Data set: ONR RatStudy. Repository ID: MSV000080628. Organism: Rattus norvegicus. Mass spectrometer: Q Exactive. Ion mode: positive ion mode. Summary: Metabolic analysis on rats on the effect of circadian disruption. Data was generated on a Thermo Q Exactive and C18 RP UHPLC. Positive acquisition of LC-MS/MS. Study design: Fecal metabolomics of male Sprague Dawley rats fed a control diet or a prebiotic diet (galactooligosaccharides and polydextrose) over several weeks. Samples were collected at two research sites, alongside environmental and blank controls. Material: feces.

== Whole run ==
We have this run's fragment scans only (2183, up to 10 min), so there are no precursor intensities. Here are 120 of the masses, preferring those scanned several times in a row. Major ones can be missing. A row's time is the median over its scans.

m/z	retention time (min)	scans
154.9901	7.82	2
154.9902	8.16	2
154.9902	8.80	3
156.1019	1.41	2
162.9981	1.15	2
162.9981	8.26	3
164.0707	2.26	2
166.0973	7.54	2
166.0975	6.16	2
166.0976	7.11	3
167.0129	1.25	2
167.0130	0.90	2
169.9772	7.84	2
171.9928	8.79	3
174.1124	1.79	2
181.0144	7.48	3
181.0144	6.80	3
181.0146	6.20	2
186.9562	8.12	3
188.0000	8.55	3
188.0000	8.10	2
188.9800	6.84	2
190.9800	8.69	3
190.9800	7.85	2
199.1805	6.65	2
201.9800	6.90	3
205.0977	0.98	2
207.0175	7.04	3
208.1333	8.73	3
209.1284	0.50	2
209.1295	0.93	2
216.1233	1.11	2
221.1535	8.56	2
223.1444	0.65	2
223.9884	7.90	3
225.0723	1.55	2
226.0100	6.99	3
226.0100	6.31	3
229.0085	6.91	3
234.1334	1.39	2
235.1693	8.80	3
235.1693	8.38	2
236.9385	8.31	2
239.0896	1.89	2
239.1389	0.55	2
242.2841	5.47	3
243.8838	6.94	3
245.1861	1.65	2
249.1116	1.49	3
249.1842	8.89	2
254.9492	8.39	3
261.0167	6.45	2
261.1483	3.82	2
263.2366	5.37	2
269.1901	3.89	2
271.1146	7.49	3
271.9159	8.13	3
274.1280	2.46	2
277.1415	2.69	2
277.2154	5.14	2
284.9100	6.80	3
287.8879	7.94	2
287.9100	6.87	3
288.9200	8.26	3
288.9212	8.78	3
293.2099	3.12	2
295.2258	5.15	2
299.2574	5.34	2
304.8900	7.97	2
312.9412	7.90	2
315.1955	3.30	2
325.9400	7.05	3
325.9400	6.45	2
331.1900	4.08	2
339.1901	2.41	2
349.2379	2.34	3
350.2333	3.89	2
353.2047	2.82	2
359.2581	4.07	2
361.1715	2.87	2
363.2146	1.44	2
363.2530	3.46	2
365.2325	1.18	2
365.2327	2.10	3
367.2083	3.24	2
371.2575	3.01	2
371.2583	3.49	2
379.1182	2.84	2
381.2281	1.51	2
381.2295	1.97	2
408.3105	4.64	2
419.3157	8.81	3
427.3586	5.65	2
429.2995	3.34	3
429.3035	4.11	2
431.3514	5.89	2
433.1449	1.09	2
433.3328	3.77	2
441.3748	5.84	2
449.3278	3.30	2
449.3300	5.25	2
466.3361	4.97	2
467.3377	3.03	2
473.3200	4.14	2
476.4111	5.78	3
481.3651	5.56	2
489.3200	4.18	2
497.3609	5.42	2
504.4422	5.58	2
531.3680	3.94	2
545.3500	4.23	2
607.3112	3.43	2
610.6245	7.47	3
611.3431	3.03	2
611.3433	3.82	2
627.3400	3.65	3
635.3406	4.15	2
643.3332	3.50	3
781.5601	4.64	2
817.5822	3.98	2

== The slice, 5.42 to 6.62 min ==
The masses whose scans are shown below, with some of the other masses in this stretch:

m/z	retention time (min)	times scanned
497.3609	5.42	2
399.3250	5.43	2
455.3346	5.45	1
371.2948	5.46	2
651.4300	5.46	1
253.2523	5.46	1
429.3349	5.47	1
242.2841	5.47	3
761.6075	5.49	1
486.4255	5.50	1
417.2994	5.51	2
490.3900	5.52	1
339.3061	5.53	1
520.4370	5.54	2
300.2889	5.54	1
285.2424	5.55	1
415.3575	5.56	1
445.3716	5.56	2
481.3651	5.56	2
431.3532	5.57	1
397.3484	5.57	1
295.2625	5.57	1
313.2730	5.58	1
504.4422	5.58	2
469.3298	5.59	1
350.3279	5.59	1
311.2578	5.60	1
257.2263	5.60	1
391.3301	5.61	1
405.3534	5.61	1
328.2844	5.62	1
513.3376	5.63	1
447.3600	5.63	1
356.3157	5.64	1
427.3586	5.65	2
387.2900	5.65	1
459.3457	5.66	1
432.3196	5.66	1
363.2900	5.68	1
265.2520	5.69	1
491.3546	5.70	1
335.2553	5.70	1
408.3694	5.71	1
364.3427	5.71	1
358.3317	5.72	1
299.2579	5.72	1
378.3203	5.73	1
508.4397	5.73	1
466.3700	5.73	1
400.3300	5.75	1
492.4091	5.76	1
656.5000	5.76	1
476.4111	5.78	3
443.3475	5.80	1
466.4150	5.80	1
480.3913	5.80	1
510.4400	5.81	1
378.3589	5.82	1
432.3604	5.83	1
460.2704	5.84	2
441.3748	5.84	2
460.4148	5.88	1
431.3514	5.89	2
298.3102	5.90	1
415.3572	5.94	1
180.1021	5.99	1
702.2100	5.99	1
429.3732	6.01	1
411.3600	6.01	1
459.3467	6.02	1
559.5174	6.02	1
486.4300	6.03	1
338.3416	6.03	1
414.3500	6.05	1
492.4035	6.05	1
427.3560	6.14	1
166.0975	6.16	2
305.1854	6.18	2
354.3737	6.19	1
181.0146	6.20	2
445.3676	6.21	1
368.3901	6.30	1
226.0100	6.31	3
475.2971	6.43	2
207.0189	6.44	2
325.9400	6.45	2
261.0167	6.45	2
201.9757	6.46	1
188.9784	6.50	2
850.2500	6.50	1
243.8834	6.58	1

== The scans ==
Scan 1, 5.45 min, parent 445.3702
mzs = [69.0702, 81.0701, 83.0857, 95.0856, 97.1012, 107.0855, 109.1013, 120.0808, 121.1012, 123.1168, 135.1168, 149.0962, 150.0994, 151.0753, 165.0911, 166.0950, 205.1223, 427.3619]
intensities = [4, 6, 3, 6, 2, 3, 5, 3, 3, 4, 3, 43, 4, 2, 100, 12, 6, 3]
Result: Likely formula C29H48O3 ([M+H]+, ion C29H49O3+). (p = 0.80). Class: Prenol lipids.
Assigned peaks:
- 205.1223 C13H17O2+
- 165.0911 C10H13O2+
- 149.0962 C10H13O+
- 109.1013 C8H13+
- 95.0856 C7H11+
- 81.0701 C6H9+
Possible structures for C29H48O3 [M+H]+ (probability):
- Cc1c(C)c2c(c(C)c1O)CC(=O)C(C)(CCCC(C)CCCC(C)CCCC(C)C)O2: 6%
- Cc1c(C)c2c(c(C)c1O)CCC(C)(CCCC(C)CCCC(C)CCCC(C)C=O)O2 (in silico): 3%
- Cc1c(C)c2c(c(C)c1O)CCC(C)(C(=O)CCC(C)CCCC(C)CCCC(C)C)O2 (in silico): 3%
- something else: 88%

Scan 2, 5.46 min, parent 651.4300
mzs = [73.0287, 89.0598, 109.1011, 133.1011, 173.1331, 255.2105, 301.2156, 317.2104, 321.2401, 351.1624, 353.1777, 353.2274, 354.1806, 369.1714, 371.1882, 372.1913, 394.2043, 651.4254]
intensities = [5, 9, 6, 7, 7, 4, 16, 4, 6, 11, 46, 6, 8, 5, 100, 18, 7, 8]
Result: Low-mass fragments fit 173.1331 C13H17+, 109.1011 C8H13+, 89.0598 C4H9O2+.

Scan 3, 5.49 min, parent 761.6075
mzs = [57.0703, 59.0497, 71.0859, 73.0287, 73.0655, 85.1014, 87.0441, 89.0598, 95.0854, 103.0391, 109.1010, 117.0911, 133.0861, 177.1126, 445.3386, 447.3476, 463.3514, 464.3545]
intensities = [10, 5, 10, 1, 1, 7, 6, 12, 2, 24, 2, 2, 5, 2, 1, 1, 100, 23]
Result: Low-mass fragments fit 103.0391 C4H7O3+, 89.0598 C4H9O2+, 87.0441 C4H7O2+, 85.1014 C6H13+, 71.0859 C5H11+, 57.0703 C4H9+.

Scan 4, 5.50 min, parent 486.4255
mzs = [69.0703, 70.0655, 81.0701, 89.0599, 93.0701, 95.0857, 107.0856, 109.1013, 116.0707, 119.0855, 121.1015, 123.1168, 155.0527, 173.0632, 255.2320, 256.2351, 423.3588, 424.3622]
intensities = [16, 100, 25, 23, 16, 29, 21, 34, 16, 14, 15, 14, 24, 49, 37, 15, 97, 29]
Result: Low-mass fragments fit 123.1168 C9H15+, 119.0855 C9H11+, 116.0707 C5H10NO2+, 109.1013 C8H13+, 107.0856 C8H11+, 95.0857 C7H11+, 93.0701 C7H9+, 89.0599 C4H9O2+, 81.0701 C6H9+, 70.0655 C4H8N+, 69.0703 C5H9+. Possible markers: 89.0599 (polyethylene glycol unit), 70.0655 (proline immonium).

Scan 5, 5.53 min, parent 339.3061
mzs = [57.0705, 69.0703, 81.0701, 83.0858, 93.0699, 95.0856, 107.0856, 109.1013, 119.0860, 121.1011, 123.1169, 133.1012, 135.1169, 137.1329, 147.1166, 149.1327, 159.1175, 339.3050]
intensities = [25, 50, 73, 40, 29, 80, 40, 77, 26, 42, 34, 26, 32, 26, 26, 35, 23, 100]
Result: Tentative composition C25H39+. (p = 0.58).
Assigned peaks:
- 339.3050 C25H39+ (precursor)
- 159.1175 C12H15+ (C13H24 lost)
- 149.1327 C11H17+ (C14H22 lost)
- 147.1166 C11H15+ (C14H24 lost)
- 137.1329 C10H17+
- 135.1169 C10H15+
- 123.1169 C9H15+
- 119.0860 C9H11+
- 109.1013 C8H13+
- 107.0856 C8H11+
- 95.0856 C7H11+
- 93.0699 C7H9+
- 83.0858 C6H11+
- 81.0701 C6H9+
- 69.0703 C5H9+
- 57.0705 C4H9+
Possible structures for C25H42O2 [M+H-2H2O]+ (probability):
- CC(=CCCC(C)C1CCC2(C)CC3(O)C(C)CCC3C(C)=CCC12)CO: 11%
- CC(=CCCC(C)C1(O)CCC(C)=CCC=C(C)CCC=C(C)CC1)CO: 4%
- something else: 85%

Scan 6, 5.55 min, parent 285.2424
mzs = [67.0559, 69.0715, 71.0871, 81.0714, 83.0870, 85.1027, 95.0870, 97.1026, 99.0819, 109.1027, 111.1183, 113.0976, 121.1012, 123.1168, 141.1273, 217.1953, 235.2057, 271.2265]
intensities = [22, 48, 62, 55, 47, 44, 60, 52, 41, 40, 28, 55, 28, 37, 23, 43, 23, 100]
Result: Ion formula C17H33O3+; adduct and structure open. A better scan would help confirm this.

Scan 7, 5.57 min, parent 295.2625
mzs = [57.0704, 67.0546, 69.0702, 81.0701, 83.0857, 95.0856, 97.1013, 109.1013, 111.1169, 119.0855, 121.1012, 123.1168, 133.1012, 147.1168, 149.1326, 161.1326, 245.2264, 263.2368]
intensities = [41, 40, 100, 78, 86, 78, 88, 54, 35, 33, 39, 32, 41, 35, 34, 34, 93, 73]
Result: A weak lead: FA 18:1;O methyl ester, C19H36O3, [M+H-H2O]+. (p = 0.66).
Assigned peaks:
- 263.2368 C18H31O+ (CH4O lost)
- 245.2264 C18H29+
- 161.1326 C12H17+
- 149.1326 C11H17+ (C8H18O2 lost)
- 147.1168 C11H15+
- 123.1168 C9H15+ (C10H20O2 lost)
- 119.0855 C9H11+
- 111.1169 C8H15+ (C11H20O2 lost)
- 109.1013 C8H13+ (C11H22O2 lost)
- 97.1013 C7H13+ (C12H22O2 lost)
- 95.0856 C7H11+
- 83.0857 C6H11+
- 81.0701 C6H9+
- 69.0702 C5H9+
- 67.0546 C5H7+
- 57.0704 C4H9+

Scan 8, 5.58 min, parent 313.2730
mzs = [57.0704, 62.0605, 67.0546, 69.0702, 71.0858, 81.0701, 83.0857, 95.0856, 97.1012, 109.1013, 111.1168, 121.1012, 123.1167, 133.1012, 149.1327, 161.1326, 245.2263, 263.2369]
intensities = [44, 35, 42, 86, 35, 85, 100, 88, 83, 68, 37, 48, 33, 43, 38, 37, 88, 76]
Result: Comes out with scan 7, and together they fit one molecule, C19H36O3, as [M+H-H2O]+ there and [M+H]+ here. Likely the lipid FA 18:1;O methyl ester (C19H36O3, [M+H]+). (p = 0.80).
Assigned peaks:
- 263.2369 C18H31O+
- 245.2263 C18H29+
- 161.1326 C12H17+
- 149.1327 C11H17+
- 123.1167 C9H15+ (C10H22O3 lost)
- 111.1168 C8H15+
- 109.1013 C8H13+
- 97.1012 C7H13+
- 95.0856 C7H11+
- 83.0857 C6H11+
- 81.0701 C6H9+
- 71.0858 C5H11+
- 69.0702 C5H9+
- 67.0546 C5H7+
- 57.0704 C4H9+

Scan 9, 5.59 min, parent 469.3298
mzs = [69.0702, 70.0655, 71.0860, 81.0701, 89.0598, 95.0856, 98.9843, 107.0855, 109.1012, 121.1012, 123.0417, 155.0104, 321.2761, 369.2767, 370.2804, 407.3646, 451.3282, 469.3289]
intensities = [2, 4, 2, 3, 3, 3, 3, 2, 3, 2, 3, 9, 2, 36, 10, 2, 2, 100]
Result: Low-mass fragments fit 109.1012 C8H13+, 107.0855 C8H11+, 95.0856 C7H11+, 89.0598 C4H9O2+, 81.0701 C6H9+, 71.0860 C5H11+, 70.0655 C4H8N+, 69.0702 C5H9+.

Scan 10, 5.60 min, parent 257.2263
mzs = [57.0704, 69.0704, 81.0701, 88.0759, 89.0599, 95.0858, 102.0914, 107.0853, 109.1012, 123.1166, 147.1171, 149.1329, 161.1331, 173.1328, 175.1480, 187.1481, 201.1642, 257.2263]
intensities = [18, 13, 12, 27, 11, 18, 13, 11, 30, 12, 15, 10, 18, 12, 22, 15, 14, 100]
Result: Ion formula C19H29+; adduct and structure open. A better scan would help confirm this. (p = 0.97).
Assigned peaks:
- 257.2263 C19H29+ (precursor)
- 201.1642 C15H21+ (C4H8 lost)
- 187.1481 C14H19+ (C5H10 lost)
- 175.1480 C13H19+ (C6H10 lost)
- 173.1328 C13H17+ (C6H12 lost)
- 161.1331 C12H17+ (C7H12 lost)
- 149.1329 C11H17+ (C8H12 lost)
- 147.1171 C11H15+ (C8H14 lost)
- 123.1166 C9H15+ (C10H14 lost)
- 109.1012 C8H13+ (C11H16 lost)
- 107.0853 C8H11+ (C11H18 lost)
- 95.0858 C7H11+ (C12H18 lost)
- 81.0701 C6H9+ (C13H20 lost)
- 69.0704 C5H9+ (C14H20 lost)
- 57.0704 C4H9+

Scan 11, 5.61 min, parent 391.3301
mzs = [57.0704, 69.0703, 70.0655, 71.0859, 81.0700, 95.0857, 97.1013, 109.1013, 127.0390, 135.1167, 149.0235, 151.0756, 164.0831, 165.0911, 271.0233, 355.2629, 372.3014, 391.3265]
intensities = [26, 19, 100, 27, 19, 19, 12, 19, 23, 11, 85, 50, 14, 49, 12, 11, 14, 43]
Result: Low-mass fragments fit 135.1167 C10H15+, 109.1013 C8H13+, 97.1013 C7H13+, 95.0857 C7H11+, 81.0700 C6H9+, 71.0859 C5H11+, 70.0655 C4H8N+, 69.0703 C5H9+, 57.0704 C4H9+. Possible markers: 70.0655 (proline immonium).

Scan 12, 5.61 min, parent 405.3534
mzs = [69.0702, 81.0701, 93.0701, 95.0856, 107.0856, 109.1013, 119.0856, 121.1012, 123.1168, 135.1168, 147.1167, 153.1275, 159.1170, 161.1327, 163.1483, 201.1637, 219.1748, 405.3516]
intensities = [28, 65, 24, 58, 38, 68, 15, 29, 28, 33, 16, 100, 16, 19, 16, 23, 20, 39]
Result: Ion formula C30H45+; adduct and structure open. A better scan would help confirm this. (p = 0.93).
Assigned peaks:
- 405.3516 C30H45+ (precursor)
- 201.1637 C15H21+
- 163.1483 C12H19+
- 161.1327 C12H17+
- 159.1170 C12H15+
- 147.1167 C11H15+
- 135.1168 C10H15+
- 123.1168 C9H15+
- 119.0856 C9H11+
- 109.1013 C8H13+
- 107.0856 C8H11+
- 95.0856 C7H11+
- 93.0701 C7H9+
- 81.0701 C6H9+
- 69.0702 C5H9+

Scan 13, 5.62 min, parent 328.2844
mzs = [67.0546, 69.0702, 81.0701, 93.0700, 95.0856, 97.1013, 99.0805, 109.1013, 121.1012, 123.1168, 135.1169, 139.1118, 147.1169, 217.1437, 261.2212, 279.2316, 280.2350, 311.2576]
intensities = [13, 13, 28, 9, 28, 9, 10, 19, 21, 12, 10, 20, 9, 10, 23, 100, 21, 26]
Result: A weak lead: FA 18:2;O methyl ester, C19H34O3, [M+NH4]+. (p = 0.58).
Assigned peaks:
- 311.2576 C19H35O3+ (NH3 lost)
- 279.2316 C18H31O2+
- 261.2212 C18H29O+
- 147.1169 C11H15+
- 139.1118 C9H15O+ (C10H23NO2 lost)
- 135.1169 C10H15+
- 123.1168 C9H15+
- 109.1013 C8H13+
- 99.0805 C6H11O+
- 97.1013 C7H13+
- 95.0856 C7H11+
- 93.0700 C7H9+
- 81.0701 C6H9+
- 69.0702 C5H9+
- 67.0546 C5H7+

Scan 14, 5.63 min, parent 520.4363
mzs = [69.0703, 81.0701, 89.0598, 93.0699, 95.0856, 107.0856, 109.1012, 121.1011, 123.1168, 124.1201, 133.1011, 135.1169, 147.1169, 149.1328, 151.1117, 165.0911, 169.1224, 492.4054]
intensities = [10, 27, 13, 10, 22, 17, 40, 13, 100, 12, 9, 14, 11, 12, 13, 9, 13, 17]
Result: Likely formula C32H54O4 ([M+NH4]+, ion C32H58NO4+). (p = 0.74).
Assigned peaks:
- 492.4054 C30H54NO4+ (C2H4 lost)
- 169.1224 C10H17O2+
- 165.0911 C10H13O2+
- 151.1117 C10H15O+
- 149.1328 C11H17+
- 147.1169 C11H15+
- 135.1169 C10H15+
- 123.1168 C9H15+
- 109.1012 C8H13+
- 107.0856 C8H11+
- 95.0856 C7H11+
- 93.0699 C7H9+
- 81.0701 C6H9+
- 69.0703 C5H9+

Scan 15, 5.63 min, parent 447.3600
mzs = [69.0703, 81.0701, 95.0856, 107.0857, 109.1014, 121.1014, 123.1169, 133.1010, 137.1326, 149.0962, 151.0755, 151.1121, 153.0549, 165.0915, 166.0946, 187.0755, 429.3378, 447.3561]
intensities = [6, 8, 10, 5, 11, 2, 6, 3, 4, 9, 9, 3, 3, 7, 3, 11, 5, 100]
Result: Low-mass fragments fit 151.1121 C10H15O+, 137.1326 C10H17+, 123.1169 C9H15+, 109.1014 C8H13+, 107.0857 C8H11+, 95.0856 C7H11+, 81.0701 C6H9+, 69.0703 C5H9+. Candidate ion formulas, none certain: C27H47N2O3+, score 0.20; C25H52O4P+, score 0.10.

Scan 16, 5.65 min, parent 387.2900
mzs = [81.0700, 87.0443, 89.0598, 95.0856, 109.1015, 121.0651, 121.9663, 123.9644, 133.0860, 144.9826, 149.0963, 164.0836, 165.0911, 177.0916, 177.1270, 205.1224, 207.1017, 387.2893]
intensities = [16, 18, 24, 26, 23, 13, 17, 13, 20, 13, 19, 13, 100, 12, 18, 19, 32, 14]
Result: Ion formula C25H39O3+; adduct and structure open. A better scan would help confirm this. (p = 0.95).
Assigned peaks:
- 387.2893 C25H39O3+ (precursor)
- 207.1017 C12H15O3+ (C13H24 lost)
- 205.1224 C13H17O2+ (C12H22O lost)
- 177.1270 C12H17O+
- 177.0916 C11H13O2+
- 165.0911 C10H13O2+
- 164.0836 C10H12O2+•
- 149.0963 C10H13O+
- 121.0651 C8H9O+
- 109.1015 C8H13+
- 95.0856 C7H11+
- 87.0443 C4H7O2+
- 81.0700 C6H9+

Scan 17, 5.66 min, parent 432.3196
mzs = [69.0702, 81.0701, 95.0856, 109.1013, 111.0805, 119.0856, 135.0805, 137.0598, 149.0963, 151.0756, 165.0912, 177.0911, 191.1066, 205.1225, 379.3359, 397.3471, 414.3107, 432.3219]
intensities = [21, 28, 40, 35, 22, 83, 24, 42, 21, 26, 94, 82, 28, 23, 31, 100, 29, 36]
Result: Tentative composition C27H43O4+. What was isolated is the M+1 isotope of that ion. (p = 0.51)

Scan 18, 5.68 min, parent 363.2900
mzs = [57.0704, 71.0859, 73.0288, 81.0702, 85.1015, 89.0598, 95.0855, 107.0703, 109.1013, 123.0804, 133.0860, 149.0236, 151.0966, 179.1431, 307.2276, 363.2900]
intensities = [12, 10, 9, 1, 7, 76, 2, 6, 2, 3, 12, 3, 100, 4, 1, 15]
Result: Tentative composition C23H39O3+. A better scan would help confirm this. (p = 0.90).
Assigned peaks:
- 363.2900 C23H39O3+ (precursor)
- 179.1431 C12H19O+ (C11H20O2 lost)
- 107.0703 C4H11O3+
- 85.1015 C6H13+
- 73.0288 C3H5O2+
- 71.0859 C5H11+
- 57.0704 C4H9+
Possible structures for C23H38O3 [M+H]+ (probability):
- methyl 11-(3,4-dimethyl-5-pentylfuran-2-yl)undec-10-enoate, CCCCCc1oc(C=CCCCCCCCCC(=O)OC)c(C)c1C: 15%
- something else: 85%

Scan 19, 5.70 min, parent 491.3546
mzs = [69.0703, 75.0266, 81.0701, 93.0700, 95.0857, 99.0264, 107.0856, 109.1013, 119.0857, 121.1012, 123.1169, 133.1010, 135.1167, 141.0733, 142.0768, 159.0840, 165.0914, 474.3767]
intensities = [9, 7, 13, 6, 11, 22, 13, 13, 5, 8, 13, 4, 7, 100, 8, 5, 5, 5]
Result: Low-mass fragments fit 135.1167 C10H15+, 123.1169 C9H15+, 109.1013 C8H13+, 107.0856 C8H11+, 95.0857 C7H11+, 93.0700 C7H9+, 81.0701 C6H9+, 69.0703 C5H9+. Candidate ion formulas, none certain: C30H51O3S+, score 0.20.

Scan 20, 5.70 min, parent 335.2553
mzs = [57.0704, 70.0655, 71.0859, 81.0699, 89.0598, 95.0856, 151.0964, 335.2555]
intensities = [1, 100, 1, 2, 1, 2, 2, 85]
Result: Low-mass fragments fit 70.0655 C4H8N+. Possible markers: 70.0655 (proline immonium).

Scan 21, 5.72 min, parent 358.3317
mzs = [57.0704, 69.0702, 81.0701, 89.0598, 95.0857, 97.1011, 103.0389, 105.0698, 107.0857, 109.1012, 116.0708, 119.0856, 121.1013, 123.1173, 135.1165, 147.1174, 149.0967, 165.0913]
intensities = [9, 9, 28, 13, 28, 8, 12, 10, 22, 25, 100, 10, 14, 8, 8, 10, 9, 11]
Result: Tentative composition C21H44NO3+. (p = 0.76).
Assigned peaks:
- 149.0967 C10H13O+
- 147.1174 C11H15+
- 135.1165 C10H15+
- 123.1173 C9H15+
- 119.0856 C9H11+
- 116.0708 C5H10NO2+
- 109.1012 C8H13+
- 107.0857 C8H11+
- 105.0698 C8H9+
- 103.0389 C4H7O3+
- 97.1011 C7H13+
- 95.0857 C7H11+
- 81.0701 C6H9+
- 69.0702 C5H9+
- 57.0704 C4H9+

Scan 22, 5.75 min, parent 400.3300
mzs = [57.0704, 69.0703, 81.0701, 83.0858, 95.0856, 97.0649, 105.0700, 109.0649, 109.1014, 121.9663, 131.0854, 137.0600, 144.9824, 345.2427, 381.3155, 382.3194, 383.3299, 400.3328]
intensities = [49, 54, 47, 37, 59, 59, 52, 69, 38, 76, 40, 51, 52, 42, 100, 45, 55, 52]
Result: Low-mass fragments fit 131.0854 C10H11+, 109.1014 C8H13+, 105.0700 C8H9+, 95.0856 C7H11+, 83.0858 C6H11+, 81.0701 C6H9+, 69.0703 C5H9+, 57.0704 C4H9+.

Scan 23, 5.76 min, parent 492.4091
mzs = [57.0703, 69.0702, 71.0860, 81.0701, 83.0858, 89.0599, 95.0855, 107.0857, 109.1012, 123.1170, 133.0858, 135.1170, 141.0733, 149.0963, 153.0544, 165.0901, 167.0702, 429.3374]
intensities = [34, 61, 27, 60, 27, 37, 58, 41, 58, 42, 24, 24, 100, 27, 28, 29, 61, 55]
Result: Low-mass fragments fit 135.1170 C10H15+, 123.1170 C9H15+, 109.1012 C8H13+, 107.0857 C8H11+, 95.0855 C7H11+, 89.0599 C4H9O2+, 83.0858 C6H11+, 81.0701 C6H9+, 71.0860 C5H11+, 69.0702 C5H9+, 57.0703 C4H9+. Possible markers: 89.0599 (polyethylene glycol unit).

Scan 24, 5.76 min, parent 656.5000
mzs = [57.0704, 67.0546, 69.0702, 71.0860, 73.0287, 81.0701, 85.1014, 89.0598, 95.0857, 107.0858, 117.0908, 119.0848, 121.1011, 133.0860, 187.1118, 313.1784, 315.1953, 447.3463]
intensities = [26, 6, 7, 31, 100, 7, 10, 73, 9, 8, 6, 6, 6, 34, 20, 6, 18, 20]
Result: Low-mass fragments fit 119.0848 C9H11+, 107.0858 C8H11+, 95.0857 C7H11+, 89.0598 C4H9O2+, 85.1014 C6H13+, 81.0701 C6H9+, 73.0287 C3H5O2+, 71.0860 C5H11+, 69.0702 C5H9+, 67.0546 C5H7+, 57.0704 C4H9+. Possible markers: 89.0598 (polyethylene glycol unit).

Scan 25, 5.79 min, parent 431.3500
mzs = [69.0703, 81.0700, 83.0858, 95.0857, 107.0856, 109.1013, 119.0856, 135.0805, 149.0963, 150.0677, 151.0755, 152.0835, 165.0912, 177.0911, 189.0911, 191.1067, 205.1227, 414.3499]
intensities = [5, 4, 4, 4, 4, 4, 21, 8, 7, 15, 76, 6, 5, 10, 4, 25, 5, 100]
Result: Ion formula C28H47O3+; adduct and structure open. A better scan would help confirm this. (p = 0.90).
Assigned peaks:
- 414.3499 C28H46O2+•
- 205.1227 C13H17O2+
- 191.1067 C12H15O2+
- 177.0911 C11H13O2+
- 165.0912 C10H13O2+
- 151.0755 C9H11O2+
- 150.0677 C9H10O2+•
- 149.0963 C10H13O+
- 135.0805 C9H11O+
- 119.0856 C9H11+
- 109.1013 C8H13+
- 95.0857 C7H11+
- 69.0703 C5H9+

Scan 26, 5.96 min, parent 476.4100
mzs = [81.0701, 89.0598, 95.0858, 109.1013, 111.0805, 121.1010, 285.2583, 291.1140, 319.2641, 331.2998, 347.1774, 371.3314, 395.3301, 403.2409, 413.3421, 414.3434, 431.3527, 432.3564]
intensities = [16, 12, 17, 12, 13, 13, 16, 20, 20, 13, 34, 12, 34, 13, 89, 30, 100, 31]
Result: Tentative composition C30H54NO3+. (p = 0.88).
Assigned peaks:
- 431.3527 C28H47O3+ (C2H7N lost)
- 413.3421 C28H45O2+
- 395.3301 C28H43O+
- 371.3314 C26H43O+ (C4H11NO2 lost)
- 331.2998 C23H39O+ (C7H15NO2 lost)
- 319.2641 C21H35O2+ (C9H19NO lost)
- 285.2583 C21H33+ (C9H21NO3 lost)
- 111.0805 C7H11O+
- 109.1013 C8H13+
- 95.0858 C7H11+
- 81.0701 C6H9+

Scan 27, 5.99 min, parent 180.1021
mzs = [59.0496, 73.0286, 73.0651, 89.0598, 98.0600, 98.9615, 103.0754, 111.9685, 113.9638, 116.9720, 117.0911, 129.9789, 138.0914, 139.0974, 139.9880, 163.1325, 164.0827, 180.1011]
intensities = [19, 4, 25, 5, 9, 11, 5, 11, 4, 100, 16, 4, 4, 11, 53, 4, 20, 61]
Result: Tentative composition C10H14NO2+. May be an in-source fragment. Some main peaks are unassigned, so the spectrum may be mixed.

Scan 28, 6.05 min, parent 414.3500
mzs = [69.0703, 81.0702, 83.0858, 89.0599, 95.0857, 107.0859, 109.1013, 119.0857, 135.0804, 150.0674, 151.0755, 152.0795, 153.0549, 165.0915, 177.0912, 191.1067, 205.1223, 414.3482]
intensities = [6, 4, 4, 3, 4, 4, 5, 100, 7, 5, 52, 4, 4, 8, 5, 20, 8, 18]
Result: Low-mass fragments fit 119.0857 C9H11+, 109.1013 C8H13+, 69.0703 C5H9+.

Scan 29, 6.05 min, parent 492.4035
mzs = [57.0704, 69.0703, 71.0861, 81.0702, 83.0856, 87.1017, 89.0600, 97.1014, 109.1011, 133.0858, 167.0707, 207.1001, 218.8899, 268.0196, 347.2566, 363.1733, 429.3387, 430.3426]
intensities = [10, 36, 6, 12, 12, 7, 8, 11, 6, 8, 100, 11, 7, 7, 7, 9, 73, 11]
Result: Likely formula C30H50O4 ([M+NH4]+, ion C30H54NO4+). (p = 0.85). Class: Prenol lipids.
Assigned peaks:
- 429.3387 C28H45O3+
- 347.2566 C22H35O3+ (C8H19NO lost)
- 167.0707 C9H11O3+
- 109.1011 C8H13+
- 97.1014 C7H13+
- 83.0856 C6H11+
- 81.0702 C6H9+
- 71.0861 C5H11+
- 69.0703 C5H9+
- 57.0704 C4H9+

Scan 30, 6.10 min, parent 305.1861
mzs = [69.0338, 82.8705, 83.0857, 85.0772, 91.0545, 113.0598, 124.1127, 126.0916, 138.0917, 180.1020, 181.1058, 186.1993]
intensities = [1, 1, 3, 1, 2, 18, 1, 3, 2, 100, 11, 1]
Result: Candidate ion formulas, none certain: C17H25N2O3+, score 0.79. The first would be C17H24N2O3 as [M+H]+. Under C17H25N2O3+: fragment formulas: 180.1020 C10H14NO2+, 113.0598 C6H9O2+.

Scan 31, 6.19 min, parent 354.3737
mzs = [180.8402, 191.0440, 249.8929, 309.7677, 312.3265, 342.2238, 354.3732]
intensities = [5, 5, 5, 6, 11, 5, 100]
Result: Tentative composition C23H48NO+.

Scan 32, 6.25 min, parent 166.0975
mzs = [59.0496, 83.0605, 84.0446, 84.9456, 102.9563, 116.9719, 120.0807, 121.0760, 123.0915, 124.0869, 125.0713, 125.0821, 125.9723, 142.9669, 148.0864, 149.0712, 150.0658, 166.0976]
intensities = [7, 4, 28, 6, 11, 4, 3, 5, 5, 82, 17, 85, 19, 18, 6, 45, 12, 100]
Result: Ion formula C8H12N3O+; adduct and structure open. (p = 1.00).
Assigned peaks:
- 166.0976 C8H12N3O+ (precursor)
- 150.0658 C7H8N3O+ (CH4 lost)
- 149.0712 C8H9N2O+ (NH3 lost)
- 148.0864 C8H10N3+ (H2O lost)
- 125.0713 C6H9N2O+ (C2H3N lost)
- 124.0869 C6H10N3+ (C2H2O lost)
- 123.0915 C7H11N2+ (HNCO lost)
- 121.0760 C7H9N2+ (CH3NO lost)
- 84.0446 C4H6NO+ (C4H6N2 lost)
- 83.0605 C4H7N2+ (C4H5NO lost)
- 59.0496 C3H7O+ (C5H5N3 lost)

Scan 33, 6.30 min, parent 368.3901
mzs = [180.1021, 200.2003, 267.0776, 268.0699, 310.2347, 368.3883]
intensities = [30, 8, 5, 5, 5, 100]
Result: Ion formula C24H50NO+; adduct and structure open. A better scan would help confirm this.

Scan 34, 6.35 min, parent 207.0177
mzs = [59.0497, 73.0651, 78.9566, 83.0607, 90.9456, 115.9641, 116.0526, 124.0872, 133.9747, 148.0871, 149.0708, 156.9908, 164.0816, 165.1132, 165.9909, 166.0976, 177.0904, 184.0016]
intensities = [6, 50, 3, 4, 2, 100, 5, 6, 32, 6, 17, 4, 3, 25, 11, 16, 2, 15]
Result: Low-mass fragments fit 59.0497 C3H7O+.

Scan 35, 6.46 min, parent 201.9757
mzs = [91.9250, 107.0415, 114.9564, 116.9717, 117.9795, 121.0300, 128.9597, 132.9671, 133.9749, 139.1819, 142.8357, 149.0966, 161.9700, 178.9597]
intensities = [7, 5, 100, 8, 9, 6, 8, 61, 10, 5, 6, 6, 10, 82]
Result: Likely inorganic or metal-containing ion. (p = 0.80)

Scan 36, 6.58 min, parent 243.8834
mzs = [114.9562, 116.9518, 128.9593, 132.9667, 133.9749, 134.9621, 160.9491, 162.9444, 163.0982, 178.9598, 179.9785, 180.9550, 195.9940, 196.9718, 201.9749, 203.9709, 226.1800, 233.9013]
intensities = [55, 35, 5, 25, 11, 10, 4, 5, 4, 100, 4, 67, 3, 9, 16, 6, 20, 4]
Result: Likely inorganic or metal-containing ion. (p = 0.80)

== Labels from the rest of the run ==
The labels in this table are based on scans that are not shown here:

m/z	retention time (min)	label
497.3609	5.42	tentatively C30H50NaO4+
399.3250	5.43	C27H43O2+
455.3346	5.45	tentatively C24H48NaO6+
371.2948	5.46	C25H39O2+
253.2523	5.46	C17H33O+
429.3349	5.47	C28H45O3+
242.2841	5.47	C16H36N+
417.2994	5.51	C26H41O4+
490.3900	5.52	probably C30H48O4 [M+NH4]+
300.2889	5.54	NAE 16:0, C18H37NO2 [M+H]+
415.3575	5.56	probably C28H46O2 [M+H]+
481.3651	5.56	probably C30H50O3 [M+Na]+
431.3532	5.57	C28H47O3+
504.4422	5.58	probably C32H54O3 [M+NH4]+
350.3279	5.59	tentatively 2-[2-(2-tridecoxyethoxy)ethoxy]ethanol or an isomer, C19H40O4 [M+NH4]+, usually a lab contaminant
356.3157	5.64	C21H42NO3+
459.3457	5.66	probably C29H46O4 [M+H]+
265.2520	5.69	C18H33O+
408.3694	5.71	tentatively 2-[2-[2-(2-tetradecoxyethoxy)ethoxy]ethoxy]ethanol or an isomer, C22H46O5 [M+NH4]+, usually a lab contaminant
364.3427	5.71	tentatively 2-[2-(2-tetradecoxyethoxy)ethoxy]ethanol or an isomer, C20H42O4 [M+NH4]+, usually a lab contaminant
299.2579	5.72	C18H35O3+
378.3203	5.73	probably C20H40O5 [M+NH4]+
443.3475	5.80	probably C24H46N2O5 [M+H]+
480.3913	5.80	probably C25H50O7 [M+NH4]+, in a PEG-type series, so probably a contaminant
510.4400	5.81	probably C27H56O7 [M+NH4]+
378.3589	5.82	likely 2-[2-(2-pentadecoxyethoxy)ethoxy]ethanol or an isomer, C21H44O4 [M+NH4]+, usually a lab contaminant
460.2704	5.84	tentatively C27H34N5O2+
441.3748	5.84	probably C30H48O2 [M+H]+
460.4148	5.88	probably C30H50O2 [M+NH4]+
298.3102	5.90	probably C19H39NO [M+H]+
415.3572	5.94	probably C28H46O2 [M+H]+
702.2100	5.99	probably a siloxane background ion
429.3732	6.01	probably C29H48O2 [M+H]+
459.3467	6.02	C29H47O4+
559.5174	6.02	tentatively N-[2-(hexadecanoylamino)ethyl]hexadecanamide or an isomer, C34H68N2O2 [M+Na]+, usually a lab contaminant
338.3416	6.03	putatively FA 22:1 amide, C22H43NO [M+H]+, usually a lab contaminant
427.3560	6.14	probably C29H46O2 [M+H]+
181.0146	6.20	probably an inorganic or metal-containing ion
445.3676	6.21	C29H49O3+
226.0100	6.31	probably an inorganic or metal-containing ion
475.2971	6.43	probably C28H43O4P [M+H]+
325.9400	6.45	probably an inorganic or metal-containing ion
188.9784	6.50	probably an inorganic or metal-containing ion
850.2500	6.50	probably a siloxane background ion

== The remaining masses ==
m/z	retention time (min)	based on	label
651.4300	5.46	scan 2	not assigned
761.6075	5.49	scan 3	not assigned
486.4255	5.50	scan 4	not assigned
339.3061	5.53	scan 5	tentatively C25H39+
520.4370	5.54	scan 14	probably C32H54O4 [M+NH4]+
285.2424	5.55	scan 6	probably C17H33O3+
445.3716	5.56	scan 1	probably C29H48O3 [M+H]+
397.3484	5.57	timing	probably [M+H-H2O]+ of the molecule that gives 415.3575 (C28H46O2)
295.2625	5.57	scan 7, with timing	probably [M+H-H2O]+ of the molecule that gives 313.2730 (likely FA 18:1;O methyl ester)
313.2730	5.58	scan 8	likely FA 18:1;O methyl ester, C19H36O3 [M+H]+
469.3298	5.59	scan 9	not assigned
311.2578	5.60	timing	probably [M+H]+ of the molecule that gives 328.2844 (tentatively FA 18:2;O methyl ester)
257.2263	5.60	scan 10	probably C19H29+
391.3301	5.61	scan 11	not assigned
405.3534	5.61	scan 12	probably C30H45+
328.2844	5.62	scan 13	tentatively FA 18:2;O methyl ester, C19H34O3 [M+NH4]+
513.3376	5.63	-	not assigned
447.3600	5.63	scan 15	not assigned
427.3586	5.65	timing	probably [M+H-H2O]+ of the molecule that gives 445.3716 (C29H48O3)
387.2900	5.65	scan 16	probably C25H39O3+
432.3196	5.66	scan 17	perhaps an isotope peak of C27H43O4+
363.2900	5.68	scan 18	tentatively C23H39O3+
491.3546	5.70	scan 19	not assigned
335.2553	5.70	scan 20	not assigned
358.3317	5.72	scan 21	tentatively C21H44NO3+
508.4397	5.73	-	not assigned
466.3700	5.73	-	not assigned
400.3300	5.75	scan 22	not assigned
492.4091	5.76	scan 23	not assigned
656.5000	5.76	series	likely a PEG-type polymer or detergent, in a series 44.026 Da apart in neutral mass
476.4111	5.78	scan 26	tentatively C30H54NO3+
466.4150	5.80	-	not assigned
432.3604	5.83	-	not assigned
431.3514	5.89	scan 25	probably C28H47O3+
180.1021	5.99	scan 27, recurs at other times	tentatively C10H14NO2+ (the spectrum may be mixed) (perhaps background, or a peak's tail)
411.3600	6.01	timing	probably [M+H-H2O]+ of the molecule that gives 429.3732 (C29H48O2)
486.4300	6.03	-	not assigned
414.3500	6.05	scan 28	not assigned
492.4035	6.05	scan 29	probably C30H50O4 [M+NH4]+
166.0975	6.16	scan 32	C8H12N3O+
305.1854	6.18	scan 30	not assigned
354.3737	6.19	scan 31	tentatively C23H48NO+
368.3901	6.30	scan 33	probably C24H50NO+
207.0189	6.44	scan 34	not assigned
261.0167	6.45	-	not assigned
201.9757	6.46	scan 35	probably an inorganic or metal-containing ion
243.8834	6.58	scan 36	probably an inorganic or metal-containing ion

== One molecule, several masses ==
- At 5.56 min, 2 masses probably come from one molecule, C28H46O2: 415.3575 [M+H]+ and 397.3484 [M+H-H2O]+.
- At 5.56 min, 2 masses probably come from one molecule, C29H48O3: 445.3716 [M+H]+ and 427.3586 [M+H-H2O]+.
- At 5.58 min, 2 masses probably come from one molecule, likely FA 18:1;O methyl ester (C19H36O3): 313.2730 [M+H]+ and 295.2625 [M+H-H2O]+.
- At 5.62 min, 2 masses probably come from one molecule, tentatively FA 18:2;O methyl ester (C19H34O3): 328.2844 [M+NH4]+ and 311.2578 [M+H]+.
- At 6.01 min, 2 masses probably come from one molecule, C29H48O2: 429.3732 [M+H]+ and 411.3600 [M+H-H2O]+.